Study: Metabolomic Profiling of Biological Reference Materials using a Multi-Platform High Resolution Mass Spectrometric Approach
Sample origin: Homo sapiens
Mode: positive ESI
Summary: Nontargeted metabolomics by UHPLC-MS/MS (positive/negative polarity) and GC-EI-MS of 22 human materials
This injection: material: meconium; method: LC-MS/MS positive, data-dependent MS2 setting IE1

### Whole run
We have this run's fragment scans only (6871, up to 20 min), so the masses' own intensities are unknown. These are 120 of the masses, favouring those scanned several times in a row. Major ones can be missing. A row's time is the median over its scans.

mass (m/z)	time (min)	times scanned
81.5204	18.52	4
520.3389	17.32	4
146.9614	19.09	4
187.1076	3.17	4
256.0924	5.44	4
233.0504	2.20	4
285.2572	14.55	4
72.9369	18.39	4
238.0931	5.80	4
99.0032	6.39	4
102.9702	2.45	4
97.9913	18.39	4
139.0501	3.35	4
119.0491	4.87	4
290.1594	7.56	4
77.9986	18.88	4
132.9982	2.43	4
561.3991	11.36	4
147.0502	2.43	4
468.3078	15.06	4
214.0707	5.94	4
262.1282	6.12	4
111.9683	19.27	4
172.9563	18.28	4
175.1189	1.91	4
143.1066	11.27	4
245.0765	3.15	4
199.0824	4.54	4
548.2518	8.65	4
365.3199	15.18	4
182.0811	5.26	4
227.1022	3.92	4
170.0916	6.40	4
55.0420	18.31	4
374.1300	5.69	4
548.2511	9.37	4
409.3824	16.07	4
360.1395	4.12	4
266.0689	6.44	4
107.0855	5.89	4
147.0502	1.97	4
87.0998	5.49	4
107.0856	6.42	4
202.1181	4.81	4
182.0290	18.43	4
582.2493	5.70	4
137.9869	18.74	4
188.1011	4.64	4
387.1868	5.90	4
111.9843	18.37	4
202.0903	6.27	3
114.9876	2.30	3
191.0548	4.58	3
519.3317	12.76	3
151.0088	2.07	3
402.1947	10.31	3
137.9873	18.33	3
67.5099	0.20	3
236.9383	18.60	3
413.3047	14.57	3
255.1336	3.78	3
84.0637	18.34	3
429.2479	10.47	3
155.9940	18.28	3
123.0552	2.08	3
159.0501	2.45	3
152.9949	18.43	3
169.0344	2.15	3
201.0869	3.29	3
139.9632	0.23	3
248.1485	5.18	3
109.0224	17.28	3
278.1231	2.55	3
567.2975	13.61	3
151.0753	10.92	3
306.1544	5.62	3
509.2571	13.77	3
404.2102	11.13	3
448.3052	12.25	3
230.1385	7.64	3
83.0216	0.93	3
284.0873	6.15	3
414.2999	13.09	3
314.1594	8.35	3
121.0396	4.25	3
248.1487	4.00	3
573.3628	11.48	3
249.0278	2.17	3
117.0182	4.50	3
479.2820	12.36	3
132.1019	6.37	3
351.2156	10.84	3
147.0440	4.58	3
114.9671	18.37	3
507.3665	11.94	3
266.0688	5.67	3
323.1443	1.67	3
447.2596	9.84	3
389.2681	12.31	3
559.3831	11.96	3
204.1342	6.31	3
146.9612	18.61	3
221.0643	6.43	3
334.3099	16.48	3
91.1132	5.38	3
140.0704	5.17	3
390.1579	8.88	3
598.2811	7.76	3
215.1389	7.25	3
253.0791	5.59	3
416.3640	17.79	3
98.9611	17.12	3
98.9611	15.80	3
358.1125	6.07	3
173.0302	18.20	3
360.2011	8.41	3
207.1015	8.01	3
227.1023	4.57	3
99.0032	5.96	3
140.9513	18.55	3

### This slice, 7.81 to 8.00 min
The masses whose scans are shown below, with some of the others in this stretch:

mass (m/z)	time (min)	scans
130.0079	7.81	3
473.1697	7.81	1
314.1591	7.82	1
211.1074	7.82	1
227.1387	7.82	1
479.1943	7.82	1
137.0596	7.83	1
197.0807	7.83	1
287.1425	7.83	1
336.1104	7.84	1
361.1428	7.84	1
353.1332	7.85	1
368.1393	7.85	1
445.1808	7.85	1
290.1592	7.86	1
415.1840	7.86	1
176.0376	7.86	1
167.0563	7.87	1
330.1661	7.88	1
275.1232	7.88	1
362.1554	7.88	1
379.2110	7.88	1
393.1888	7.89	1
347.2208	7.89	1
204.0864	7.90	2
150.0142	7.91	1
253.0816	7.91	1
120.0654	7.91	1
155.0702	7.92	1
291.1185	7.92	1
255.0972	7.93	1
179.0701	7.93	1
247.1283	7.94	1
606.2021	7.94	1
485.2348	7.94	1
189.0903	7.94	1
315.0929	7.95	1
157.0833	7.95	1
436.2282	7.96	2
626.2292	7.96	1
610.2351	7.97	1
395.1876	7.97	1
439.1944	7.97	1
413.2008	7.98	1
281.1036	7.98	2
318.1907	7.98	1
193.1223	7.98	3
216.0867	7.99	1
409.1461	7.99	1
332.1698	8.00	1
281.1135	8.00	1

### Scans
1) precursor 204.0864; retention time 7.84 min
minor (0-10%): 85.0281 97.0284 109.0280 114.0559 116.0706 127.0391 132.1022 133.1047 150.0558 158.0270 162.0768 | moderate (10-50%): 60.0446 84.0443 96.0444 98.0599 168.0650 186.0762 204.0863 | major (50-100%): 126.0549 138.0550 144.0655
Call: The ion is C8H14NO5+. (p = 1.00). Likely class: Organooxygen compounds.
Peak assignments:
  60.0446 = C2H6NO+ loss of C6H8O4
  84.0443 = C4H6NO+ loss of C4H8O4
  85.0281 = C4H5O2+ loss of C4H9NO3
  96.0444 = C5H6NO+ loss of C3H8O4
  97.0284 = C5H5O2+ loss of C3H9NO3
  98.0599 = C5H8NO+ loss of C3H6O4
  114.0559 = C5H8NO2+ loss of C3H6O3
  116.0706 = C5H10NO2+ loss of C3H4O3
  126.0549 = C6H8NO2+ loss of C2H6O3
  127.0391 = C6H7O3+ loss of C2H7NO2
  132.1022 = C6H14NO2+ loss of C2O3
  138.0550 = C7H8NO2+
  144.0655 = C6H10NO3+ loss of C2H4O2
  150.0558 = C8H8NO2+ loss of 3 H2O
  162.0768 = C6H12NO4+ loss of C2H2O
  168.0650 = C8H10NO3+ loss of 2 H2O
  186.0762 = C8H12NO4+ loss of H2O
  204.0863 = precursor

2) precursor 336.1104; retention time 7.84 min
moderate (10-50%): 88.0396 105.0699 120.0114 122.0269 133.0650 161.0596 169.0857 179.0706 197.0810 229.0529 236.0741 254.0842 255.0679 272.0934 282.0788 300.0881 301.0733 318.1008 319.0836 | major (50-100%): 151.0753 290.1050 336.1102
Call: Ion C13H22NO7S+, likely [M+H]+ of C13H21NO7S; structure open. (p = 0.86). Likely class: Carboxylic acids and derivatives.
Peak assignments:
  88.0396 = C3H6NO2+
  105.0699 = C8H9+
  120.0114 = C3H6NO2S+
  122.0269 = C3H8NO2S+
  133.0650 = C9H9O+
  151.0753 = C9H11O2+ loss of C4H11NO5S
  161.0596 = C10H9O2+
  169.0857 = C9H13O3+ loss of C4H9NO4S
  179.0706 = C10H11O3+
  197.0810 = C10H13O4+ loss of C3H9NO3S
  229.0529 = C10H13O4S+ loss of C3H9NO3
  236.0741 = C12H14NO2S+
  254.0842 = C12H16NO3S+
  255.0679 = C12H15O4S+
  282.0788 = C13H16NO4S+ loss of 3 H2O
  290.1050 = C12H20NO5S+ loss of CH2O2
  301.0733 = C13H17O6S+ loss of H2O + NH3
  318.1008 = C13H20NO6S+ loss of H2O
  319.0836 = C13H19O7S+ loss of NH3
  336.1102 = precursor

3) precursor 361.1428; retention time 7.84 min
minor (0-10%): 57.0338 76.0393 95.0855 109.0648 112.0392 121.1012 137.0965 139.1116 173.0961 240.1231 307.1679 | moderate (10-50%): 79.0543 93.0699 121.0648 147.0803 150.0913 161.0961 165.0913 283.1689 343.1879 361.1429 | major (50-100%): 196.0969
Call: Candidate ion formulas, none certain: C15H25N2O6S+, score 0.77. The first would be C15H24N2O6S as [M+H]+. If C15H25N2O6S+: peaks explained: 240.1231 C12H18NO4+, 196.0969 C10H14NO3+, 173.0961 C12H13O+, 165.0913 C10H13O2+, 161.0961 C11H13O+, 150.0913 C9H12NO+, 147.0803 C10H11O+, 139.1116 C9H15O+, 137.0965 C9H13O+, 121.1012 C9H13+, 121.0648 C8H9O+, 112.0392 C5H6NO2+, 109.0648 C7H9O+, 95.0855 C7H11+, 93.0699 C7H9+, 79.0543 C6H7+, 76.0393 C2H6NO2+, 57.0338 C3H5O+.

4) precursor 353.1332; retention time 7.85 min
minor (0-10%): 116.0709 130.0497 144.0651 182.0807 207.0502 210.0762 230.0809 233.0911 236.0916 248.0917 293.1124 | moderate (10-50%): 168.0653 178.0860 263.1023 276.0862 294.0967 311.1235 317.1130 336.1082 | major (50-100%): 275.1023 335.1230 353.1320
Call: Precursor loses H2O to 335.1230, 2 H2O to 317.1130, C2H2O to 311.1235. Candidate ion formulas, none certain: C16H21N2O7+, score 0.85. The first would be C16H20N2O7 as [M+H]+. If C16H21N2O7+: assigned product ions: 336.1082 C16H18NO7+, 335.1230 C16H19N2O6+, 317.1130 C16H17N2O5+, 311.1235 C14H19N2O6+, 294.0967 C14H16NO6+, 293.1124 C14H17N2O5+, 276.0862 C14H14NO5+, 275.1023 C14H15N2O4+, 263.1023 C13H15N2O4+, 248.0917 C13H14NO4+, 236.0916 C12H14NO4+, 233.0911 C12H13N2O3+, 230.0809 C13H12NO3+, 210.0762 C10H12NO4+, 207.0502 C7H11O7+, 182.0807 C9H12NO3+, 178.0860 C10H12NO2+, 168.0653 C8H10NO3+, 144.0651 C6H10NO3+, 130.0497 C5H8NO3+, 116.0709 C5H10NO2+.

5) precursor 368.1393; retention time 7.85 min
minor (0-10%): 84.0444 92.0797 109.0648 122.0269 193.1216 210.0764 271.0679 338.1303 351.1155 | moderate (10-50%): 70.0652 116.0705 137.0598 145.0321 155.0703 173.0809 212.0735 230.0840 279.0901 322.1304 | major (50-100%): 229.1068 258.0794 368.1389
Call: Fragments with one fitting formula: 173.0809 C8H13O4+, 155.0703 C8H11O3+, 137.0598 C8H9O2+, 116.0705 C5H10NO2+, 109.0648 C7H9O+, 84.0444 C4H6NO+, 70.0652 C4H8N+.

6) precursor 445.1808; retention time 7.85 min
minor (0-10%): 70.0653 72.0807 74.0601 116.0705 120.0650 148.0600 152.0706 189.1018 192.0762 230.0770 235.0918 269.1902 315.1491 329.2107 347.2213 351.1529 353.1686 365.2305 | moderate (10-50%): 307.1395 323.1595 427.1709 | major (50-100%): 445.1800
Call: Precursor loses H2O to 427.1709. Fragments with one fitting formula: 152.0706 C8H10NO2+, 120.0650 C4H10NO3+, 116.0705 C5H10NO2+, 74.0601 C3H8NO+, 72.0807 C4H10N+, 70.0653 C4H8N+.

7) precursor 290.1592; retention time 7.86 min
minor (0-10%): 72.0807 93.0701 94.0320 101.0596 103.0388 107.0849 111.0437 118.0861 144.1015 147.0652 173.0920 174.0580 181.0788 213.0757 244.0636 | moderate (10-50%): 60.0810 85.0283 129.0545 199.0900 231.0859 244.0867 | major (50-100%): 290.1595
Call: Level 3: CAR 6:1;O2 | C13H23NO6 | [M+H]+.
Peak assignments:
  60.0810 = C3H10N+
  72.0807 = C4H10N+
  85.0283 = C4H5O2+
  101.0596 = C5H9O2+ loss of C8H15NO4
  103.0388 = C4H7O3+ loss of C9H17NO3
  118.0861 = C5H12NO2+ loss of C8H12O4
  129.0545 = C6H9O3+ loss of C7H15NO3
  144.1015 = C7H14NO2+ loss of C6H10O4
  213.0757 = C10H13O5+
  231.0859 = C10H15O6+ loss of C3H9N
  290.1595 = precursor

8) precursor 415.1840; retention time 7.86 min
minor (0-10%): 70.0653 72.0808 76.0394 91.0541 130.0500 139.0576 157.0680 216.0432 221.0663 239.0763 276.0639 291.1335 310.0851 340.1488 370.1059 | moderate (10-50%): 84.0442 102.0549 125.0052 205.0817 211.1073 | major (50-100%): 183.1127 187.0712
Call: Fragments with one fitting formula: 102.0549 C4H8NO2+, 91.0541 C7H7+, 84.0442 C4H6NO+, 76.0394 C2H6NO2+, 72.0808 C4H10N+. Often a marker: 84.0442 (glutamate or glutamine fragment); isomers are possible.

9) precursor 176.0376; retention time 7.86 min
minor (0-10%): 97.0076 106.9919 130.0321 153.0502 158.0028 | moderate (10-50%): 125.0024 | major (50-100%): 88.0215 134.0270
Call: Likely CC(=O)N1CSCC1C(=O)O (C6H9NO3S, [M+H]+). (p = 0.78). Likely class: Carboxylic acids and derivatives.
Chance of each structure for C6H9NO3S [M+H]+:
  CC(=O)N1CSCC1C(=O)O (0.78)
  other (0.22)
Peak assignments:
  88.0215 = C3H6NS+ loss of C3H4O3
  130.0321 = C5H8NOS+ loss of CH2O2
  134.0270 = C4H8NO2S+ loss of C2H2O

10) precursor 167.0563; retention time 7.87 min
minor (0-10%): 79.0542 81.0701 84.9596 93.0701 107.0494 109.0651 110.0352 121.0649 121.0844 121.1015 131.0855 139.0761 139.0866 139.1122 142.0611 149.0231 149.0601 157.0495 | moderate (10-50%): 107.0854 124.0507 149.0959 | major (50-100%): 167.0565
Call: The ion is C6H7N4O2+. This scan alone may not settle the call.

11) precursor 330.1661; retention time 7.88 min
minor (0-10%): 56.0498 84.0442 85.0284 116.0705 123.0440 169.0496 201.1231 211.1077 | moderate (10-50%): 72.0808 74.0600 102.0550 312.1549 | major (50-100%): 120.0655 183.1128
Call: The ion is C14H24N3O6+. (p = 1.00).
Peak assignments:
  72.0808 = C4H10N+
  74.0600 = C3H8NO+
  85.0284 = C4H5O2+
  102.0550 = C4H8NO2+
  120.0655 = C4H10NO3+
  183.1128 = C9H15N2O2+ loss of C5H9NO4
  201.1231 = C9H17N2O3+ loss of C5H7NO3
  211.1077 = C10H15N2O3+ loss of C4H9NO3
  312.1549 = C14H22N3O5+ loss of H2O

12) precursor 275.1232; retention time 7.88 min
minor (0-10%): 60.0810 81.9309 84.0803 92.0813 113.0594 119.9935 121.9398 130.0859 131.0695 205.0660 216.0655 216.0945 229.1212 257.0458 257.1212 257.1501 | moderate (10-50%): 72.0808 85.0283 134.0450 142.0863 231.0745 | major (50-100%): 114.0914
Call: Ion C11H19N2O6+, likely [M+H]+ of C11H18N2O6; structure open. (p = 0.93). Likely class: Carboxylic acids and derivatives.
Peak assignments:
  60.0810 = C3H10N+
  72.0808 = C4H10N+
  84.0803 = C5H10N+ loss of C6H9NO6
  85.0283 = C4H5O2+ loss of C7H14N2O4
  113.0594 = C6H9O2+ loss of C5H10N2O4
  114.0914 = C6H12NO+ loss of C5H7NO5
  119.9935 = C2H2NO5+ loss of C9H17NO
  130.0859 = C6H12NO2+ loss of C5H7NO4
  131.0695 = C6H11O3+ loss of C5H8N2O3
  134.0450 = C4H8NO4+ loss of C7H11NO2
  142.0863 = C7H12NO2+ loss of C4H7NO4
  231.0745 = C9H13NO6+•

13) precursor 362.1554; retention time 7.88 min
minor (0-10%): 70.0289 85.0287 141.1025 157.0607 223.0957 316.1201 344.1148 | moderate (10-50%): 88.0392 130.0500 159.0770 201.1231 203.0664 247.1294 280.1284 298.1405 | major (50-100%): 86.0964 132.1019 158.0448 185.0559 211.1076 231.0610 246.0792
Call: Ion C14H24N3O8+, likely [M+H]+ of C14H23N3O8; structure open. (p = 0.96). Likely class: Polypeptides.
Chance of each structure for C14H23N3O8 [M+H]+:
  Asp-Asp-Leu, CC(C)CC(NC(=O)C(CC(=O)O)NC(=O)C(N)CC(=O)O)C(=O)O (0.14)
  Asp-Asp-Ile, CCC(C)C(NC(=O)C(CC(=O)O)NC(=O)C(N)CC(=O)O)C(=O)O (0.13)
  other (0.73)
Peak assignments:
  70.0289 = C3H4NO+
  85.0287 = C4H5O2+
  86.0964 = C5H12N+
  88.0392 = C3H6NO2+
  130.0500 = C5H8NO3+
  132.1019 = C6H14NO2+
  141.1025 = C7H13N2O+
  157.0607 = C6H9N2O3+
  158.0448 = C6H8NO4+
  159.0770 = C6H11N2O3+
  185.0559 = C7H9N2O4+ loss of C7H15NO4
  201.1231 = C9H17N2O3+ loss of C5H7NO5
  203.0664 = C7H11N2O5+ loss of C7H13NO3
  211.1076 = C10H15N2O3+ loss of C4H9NO5
  223.0957 = C12H15O4+ loss of C2H9N3O4
  231.0610 = C8H11N2O6+ loss of C6H13NO2
  247.1294 = C10H19N2O5+ loss of C4H5NO3
  280.1284 = C13H18N3O4+
  298.1405 = C13H20N3O5+ loss of CH2O2 + H2O

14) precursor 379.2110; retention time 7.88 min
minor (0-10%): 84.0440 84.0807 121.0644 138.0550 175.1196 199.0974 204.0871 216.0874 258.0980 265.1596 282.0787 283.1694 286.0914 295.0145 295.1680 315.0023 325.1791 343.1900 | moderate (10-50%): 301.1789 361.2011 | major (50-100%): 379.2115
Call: Precursor loses H2O to 361.2011, 2 H2O to 343.1900, 3 H2O to 325.1791. Fragments with one fitting formula: 138.0550 C7H8NO2+, 121.0644 C8H9O+, 84.0807 C5H10N+, 84.0440 C4H6NO+. Often a marker: 84.0807 (lysine or pipecolate immonium); isomers are possible.

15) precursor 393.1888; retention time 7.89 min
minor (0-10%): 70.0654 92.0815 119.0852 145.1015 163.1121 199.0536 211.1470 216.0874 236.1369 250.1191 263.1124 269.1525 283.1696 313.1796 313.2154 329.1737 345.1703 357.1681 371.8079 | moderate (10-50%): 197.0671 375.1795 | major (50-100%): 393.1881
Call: Precursor loses H2O to 375.1795, 2 H2O to 357.1681, CH2O2 + H2O to 329.1737. Fragments with one fitting formula: 163.1121 C11H15O+, 145.1015 C11H13+, 119.0852 C9H11+, 70.0654 C4H8N+.

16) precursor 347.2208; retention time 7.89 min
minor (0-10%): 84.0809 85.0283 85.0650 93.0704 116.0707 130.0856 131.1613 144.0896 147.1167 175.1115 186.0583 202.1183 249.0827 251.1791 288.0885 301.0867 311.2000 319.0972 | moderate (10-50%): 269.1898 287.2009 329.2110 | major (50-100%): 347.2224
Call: Precursor loses H2O to 329.2110, 2 H2O to 311.2000, C2H4O2 to 287.2009. Fragments with one fitting formula: 147.1167 C11H15+, 116.0707 C5H10NO2+, 93.0704 C7H9+, 85.0650 C5H9O+, 85.0283 C4H5O2+, 84.0809 C5H10N+. Often a marker: 84.0809 (lysine or pipecolate immonium); isomers are possible.

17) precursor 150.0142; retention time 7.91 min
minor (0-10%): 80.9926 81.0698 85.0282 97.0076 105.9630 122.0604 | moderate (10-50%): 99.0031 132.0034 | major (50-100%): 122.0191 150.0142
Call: Precursor loses H2O to 132.0034, CO to 122.0191.

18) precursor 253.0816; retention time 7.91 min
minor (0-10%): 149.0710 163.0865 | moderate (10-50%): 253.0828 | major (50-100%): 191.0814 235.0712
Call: Ion C11H13N2O5+, likely [M+H]+ of C11H12N2O5; structure open. (p = 0.71).
Peak assignments:
  163.0865 = C9H11N2O+ loss of C2H2O4
  191.0814 = C10H11N2O2+ loss of CH2O3
  235.0712 = C11H11N2O4+ loss of H2O
  253.0828 = precursor

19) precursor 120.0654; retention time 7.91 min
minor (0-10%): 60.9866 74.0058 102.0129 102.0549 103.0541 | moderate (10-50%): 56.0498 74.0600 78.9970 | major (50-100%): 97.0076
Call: Ion C4H10NO3+, likely [M+H]+ of C4H9NO3; structure open.

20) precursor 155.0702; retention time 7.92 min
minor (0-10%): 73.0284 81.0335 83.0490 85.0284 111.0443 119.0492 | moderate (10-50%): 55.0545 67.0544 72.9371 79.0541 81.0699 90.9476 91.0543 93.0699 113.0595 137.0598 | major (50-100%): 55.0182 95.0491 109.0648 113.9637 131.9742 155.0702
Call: Ion C8H11O3+, likely [M+H]+ of C8H10O3; structure open. (p = 0.72).
Peak assignments:
  55.0182 = C3H3O+ loss of C5H8O2
  55.0545 = C4H7+ loss of C4H4O3
  67.0544 = C5H7+ loss of C3H4O3
  73.0284 = C3H5O2+ loss of C5H6O
  79.0541 = C6H7+ loss of C2H4O3
  81.0335 = C5H5O+ loss of C3H6O2
  81.0699 = C6H9+ loss of C2H2O3
  83.0490 = C5H7O+ loss of C3H4O2
  85.0284 = C4H5O2+ loss of C4H6O
  91.0543 = C7H7+ loss of CH2O2 + H2O
  93.0699 = C7H9+ loss of CH2O3
  95.0491 = C6H7O+ loss of C2H4O2
  109.0648 = C7H9O+ loss of CH2O2
  111.0443 = C6H7O2+ loss of C2H4O
  113.0595 = C6H9O2+ loss of C2H2O
  119.0492 = C8H7O+ loss of 2 H2O
  137.0598 = C8H9O2+ loss of H2O
  155.0702 = precursor

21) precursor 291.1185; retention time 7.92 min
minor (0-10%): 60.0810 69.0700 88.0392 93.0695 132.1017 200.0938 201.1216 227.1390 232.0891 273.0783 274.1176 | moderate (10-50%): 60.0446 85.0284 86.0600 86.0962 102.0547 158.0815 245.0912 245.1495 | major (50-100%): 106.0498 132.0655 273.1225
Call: Ion formula probably C11H19N2O7+. Another ion of the same compound would help confirm this. (p = 0.56).
Peak assignments:
  60.0446 = C2H6NO+
  60.0810 = C3H10N+
  69.0700 = C5H9+
  85.0284 = C4H5O2+
  86.0600 = C4H8NO+
  86.0962 = C5H12N+
  88.0392 = C3H6NO2+
  93.0695 = C7H9+ loss of C4H10N2O7
  102.0547 = C4H8NO2+ loss of C7H11NO5
  106.0498 = C3H8NO3+ loss of C8H11NO4
  132.0655 = C5H10NO3+ loss of C6H9NO4
  132.1017 = C6H14NO2+ loss of C5H5NO5
  158.0815 = C7H12NO3+ loss of C4H7NO4

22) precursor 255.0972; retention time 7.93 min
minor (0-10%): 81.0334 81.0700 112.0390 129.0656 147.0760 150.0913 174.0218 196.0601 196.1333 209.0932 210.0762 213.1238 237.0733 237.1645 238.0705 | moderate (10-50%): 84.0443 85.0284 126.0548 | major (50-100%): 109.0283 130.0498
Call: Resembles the [M+H]+ spectrum of a known compound (CC=CC=CC(=O)NC(CCC(N)=O)C(=O)O, m/z 241.1183); the precursor differs by +O -H2. That gives C11H14N2O5 ([M+H]+). The formula is firmer than the structure.
Peak assignments:
  81.0334 = C5H5O+ loss of C6H10N2O4
  81.0700 = C6H9+ loss of C5H6N2O5
  84.0443 = C4H6NO+ loss of C7H9NO4
  85.0284 = C4H5O2+ loss of C7H10N2O3
  109.0283 = C6H5O2+ loss of C5H10N2O3
  126.0548 = C6H8NO2+ loss of C5H7NO3
  129.0656 = C5H9N2O2+ loss of C6H6O3
  130.0498 = C5H8NO3+ loss of C6H7NO2
  147.0760 = C5H11N2O3+ loss of C6H4O2
  210.0762 = C10H12NO4+ loss of CH3NO
  238.0705 = C11H12NO5+ loss of NH3

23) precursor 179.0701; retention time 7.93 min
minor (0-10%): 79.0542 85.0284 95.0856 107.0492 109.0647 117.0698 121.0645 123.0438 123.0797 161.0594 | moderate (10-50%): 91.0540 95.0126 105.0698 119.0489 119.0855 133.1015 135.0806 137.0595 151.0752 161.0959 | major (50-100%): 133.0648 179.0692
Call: The ion is C10H11O3+. (p = 1.00).
Peak assignments:
  79.0542 = C6H7+ loss of C4H4O3
  85.0284 = C4H5O2+ loss of C6H6O
  91.0540 = C7H7+ loss of C3H4O3
  95.0126 = C5H3O2+ loss of C5H8O
  95.0856 = C7H11+ loss of C3O3
  105.0698 = C8H9+ loss of C2H2O3
  107.0492 = C7H7O+ loss of C3H4O2
  109.0647 = C7H9O+ loss of C3H2O2
  117.0698 = C9H9+ loss of CH2O3
  119.0489 = C8H7O+ loss of C2H4O2
  121.0645 = C8H9O+ loss of C2H2O2
  123.0438 = C7H7O2+ loss of C3H4O
  123.0797 = C8H11O+ loss of C2O2
  133.0648 = C9H9O+ loss of CH2O2
  135.0806 = C9H11O+ loss of CO2
  137.0595 = C8H9O2+ loss of C2H2O
  151.0752 = C9H11O2+ loss of CO
  161.0594 = C10H9O2+ loss of H2O
  179.0692 = precursor

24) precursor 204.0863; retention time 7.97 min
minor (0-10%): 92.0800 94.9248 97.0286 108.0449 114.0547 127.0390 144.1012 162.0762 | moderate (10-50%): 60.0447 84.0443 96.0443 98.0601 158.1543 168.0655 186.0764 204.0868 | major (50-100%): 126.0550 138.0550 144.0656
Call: The ion is C8H14NO5+. (p = 1.00). Likely class: Organooxygen compounds. May be an in-source fragment.
Peak assignments:
  60.0447 = C2H6NO+ loss of C6H8O4
  84.0443 = C4H6NO+ loss of C4H8O4
  96.0443 = C5H6NO+ loss of C3H8O4
  97.0286 = C5H5O2+ loss of C3H9NO3
  98.0601 = C5H8NO+ loss of C3H6O4
  114.0547 = C5H8NO2+ loss of C3H6O3
  126.0550 = C6H8NO2+ loss of C2H6O3
  127.0390 = C6H7O3+ loss of C2H7NO2
  138.0550 = C7H8NO2+
  144.0656 = C6H10NO3+ loss of C2H4O2
  162.0762 = C6H12NO4+ loss of C2H2O
  168.0655 = C8H10NO3+ loss of 2 H2O
  186.0764 = C8H12NO4+ loss of H2O
  204.0868 = precursor

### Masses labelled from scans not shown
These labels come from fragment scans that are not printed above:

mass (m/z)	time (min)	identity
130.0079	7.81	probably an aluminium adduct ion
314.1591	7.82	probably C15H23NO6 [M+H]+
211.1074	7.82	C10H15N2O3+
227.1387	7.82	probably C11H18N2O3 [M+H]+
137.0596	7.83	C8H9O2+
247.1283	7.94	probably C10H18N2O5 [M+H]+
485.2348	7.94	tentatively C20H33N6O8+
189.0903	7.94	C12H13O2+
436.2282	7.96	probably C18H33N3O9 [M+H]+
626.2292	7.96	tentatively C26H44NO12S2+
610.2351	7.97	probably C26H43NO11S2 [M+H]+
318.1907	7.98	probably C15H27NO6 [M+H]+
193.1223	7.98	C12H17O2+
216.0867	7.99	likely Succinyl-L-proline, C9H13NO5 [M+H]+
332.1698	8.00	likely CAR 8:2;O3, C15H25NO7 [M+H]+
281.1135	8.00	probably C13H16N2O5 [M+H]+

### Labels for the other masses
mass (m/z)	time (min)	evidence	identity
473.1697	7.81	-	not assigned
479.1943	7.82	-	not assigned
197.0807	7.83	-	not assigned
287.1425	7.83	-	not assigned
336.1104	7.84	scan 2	probably C13H21NO7S [M+H]+
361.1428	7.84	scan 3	not assigned
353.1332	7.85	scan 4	not assigned
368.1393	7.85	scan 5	not assigned
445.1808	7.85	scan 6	not assigned
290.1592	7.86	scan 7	CAR 6:1;O2, C13H23NO6 [M+H]+
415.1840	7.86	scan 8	not assigned
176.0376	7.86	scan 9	likely CC(=O)N1CSCC1C(=O)O, C6H9NO3S [M+H]+
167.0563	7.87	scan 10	probably C6H7N4O2+
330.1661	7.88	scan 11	C14H24N3O6+
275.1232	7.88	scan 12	probably C11H18N2O6 [M+H]+
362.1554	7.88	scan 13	probably C14H23N3O8 [M+H]+
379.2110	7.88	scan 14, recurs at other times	not assigned (perhaps background, or a peak's tail)
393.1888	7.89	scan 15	not assigned
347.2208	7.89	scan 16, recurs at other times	not assigned (perhaps background, or a peak's tail)
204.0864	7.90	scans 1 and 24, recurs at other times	C8H14NO5+ (perhaps background, or a peak's tail)
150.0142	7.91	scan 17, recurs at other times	not assigned (perhaps background, or a peak's tail)
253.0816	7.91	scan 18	probably C11H12N2O5 [M+H]+
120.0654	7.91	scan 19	probably C4H9NO3 [M+H]+
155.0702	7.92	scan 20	probably C8H10O3 [M+H]+
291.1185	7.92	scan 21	tentatively C11H19N2O7+
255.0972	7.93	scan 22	probably C11H14N2O5 [M+H]+
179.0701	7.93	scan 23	C10H11O3+
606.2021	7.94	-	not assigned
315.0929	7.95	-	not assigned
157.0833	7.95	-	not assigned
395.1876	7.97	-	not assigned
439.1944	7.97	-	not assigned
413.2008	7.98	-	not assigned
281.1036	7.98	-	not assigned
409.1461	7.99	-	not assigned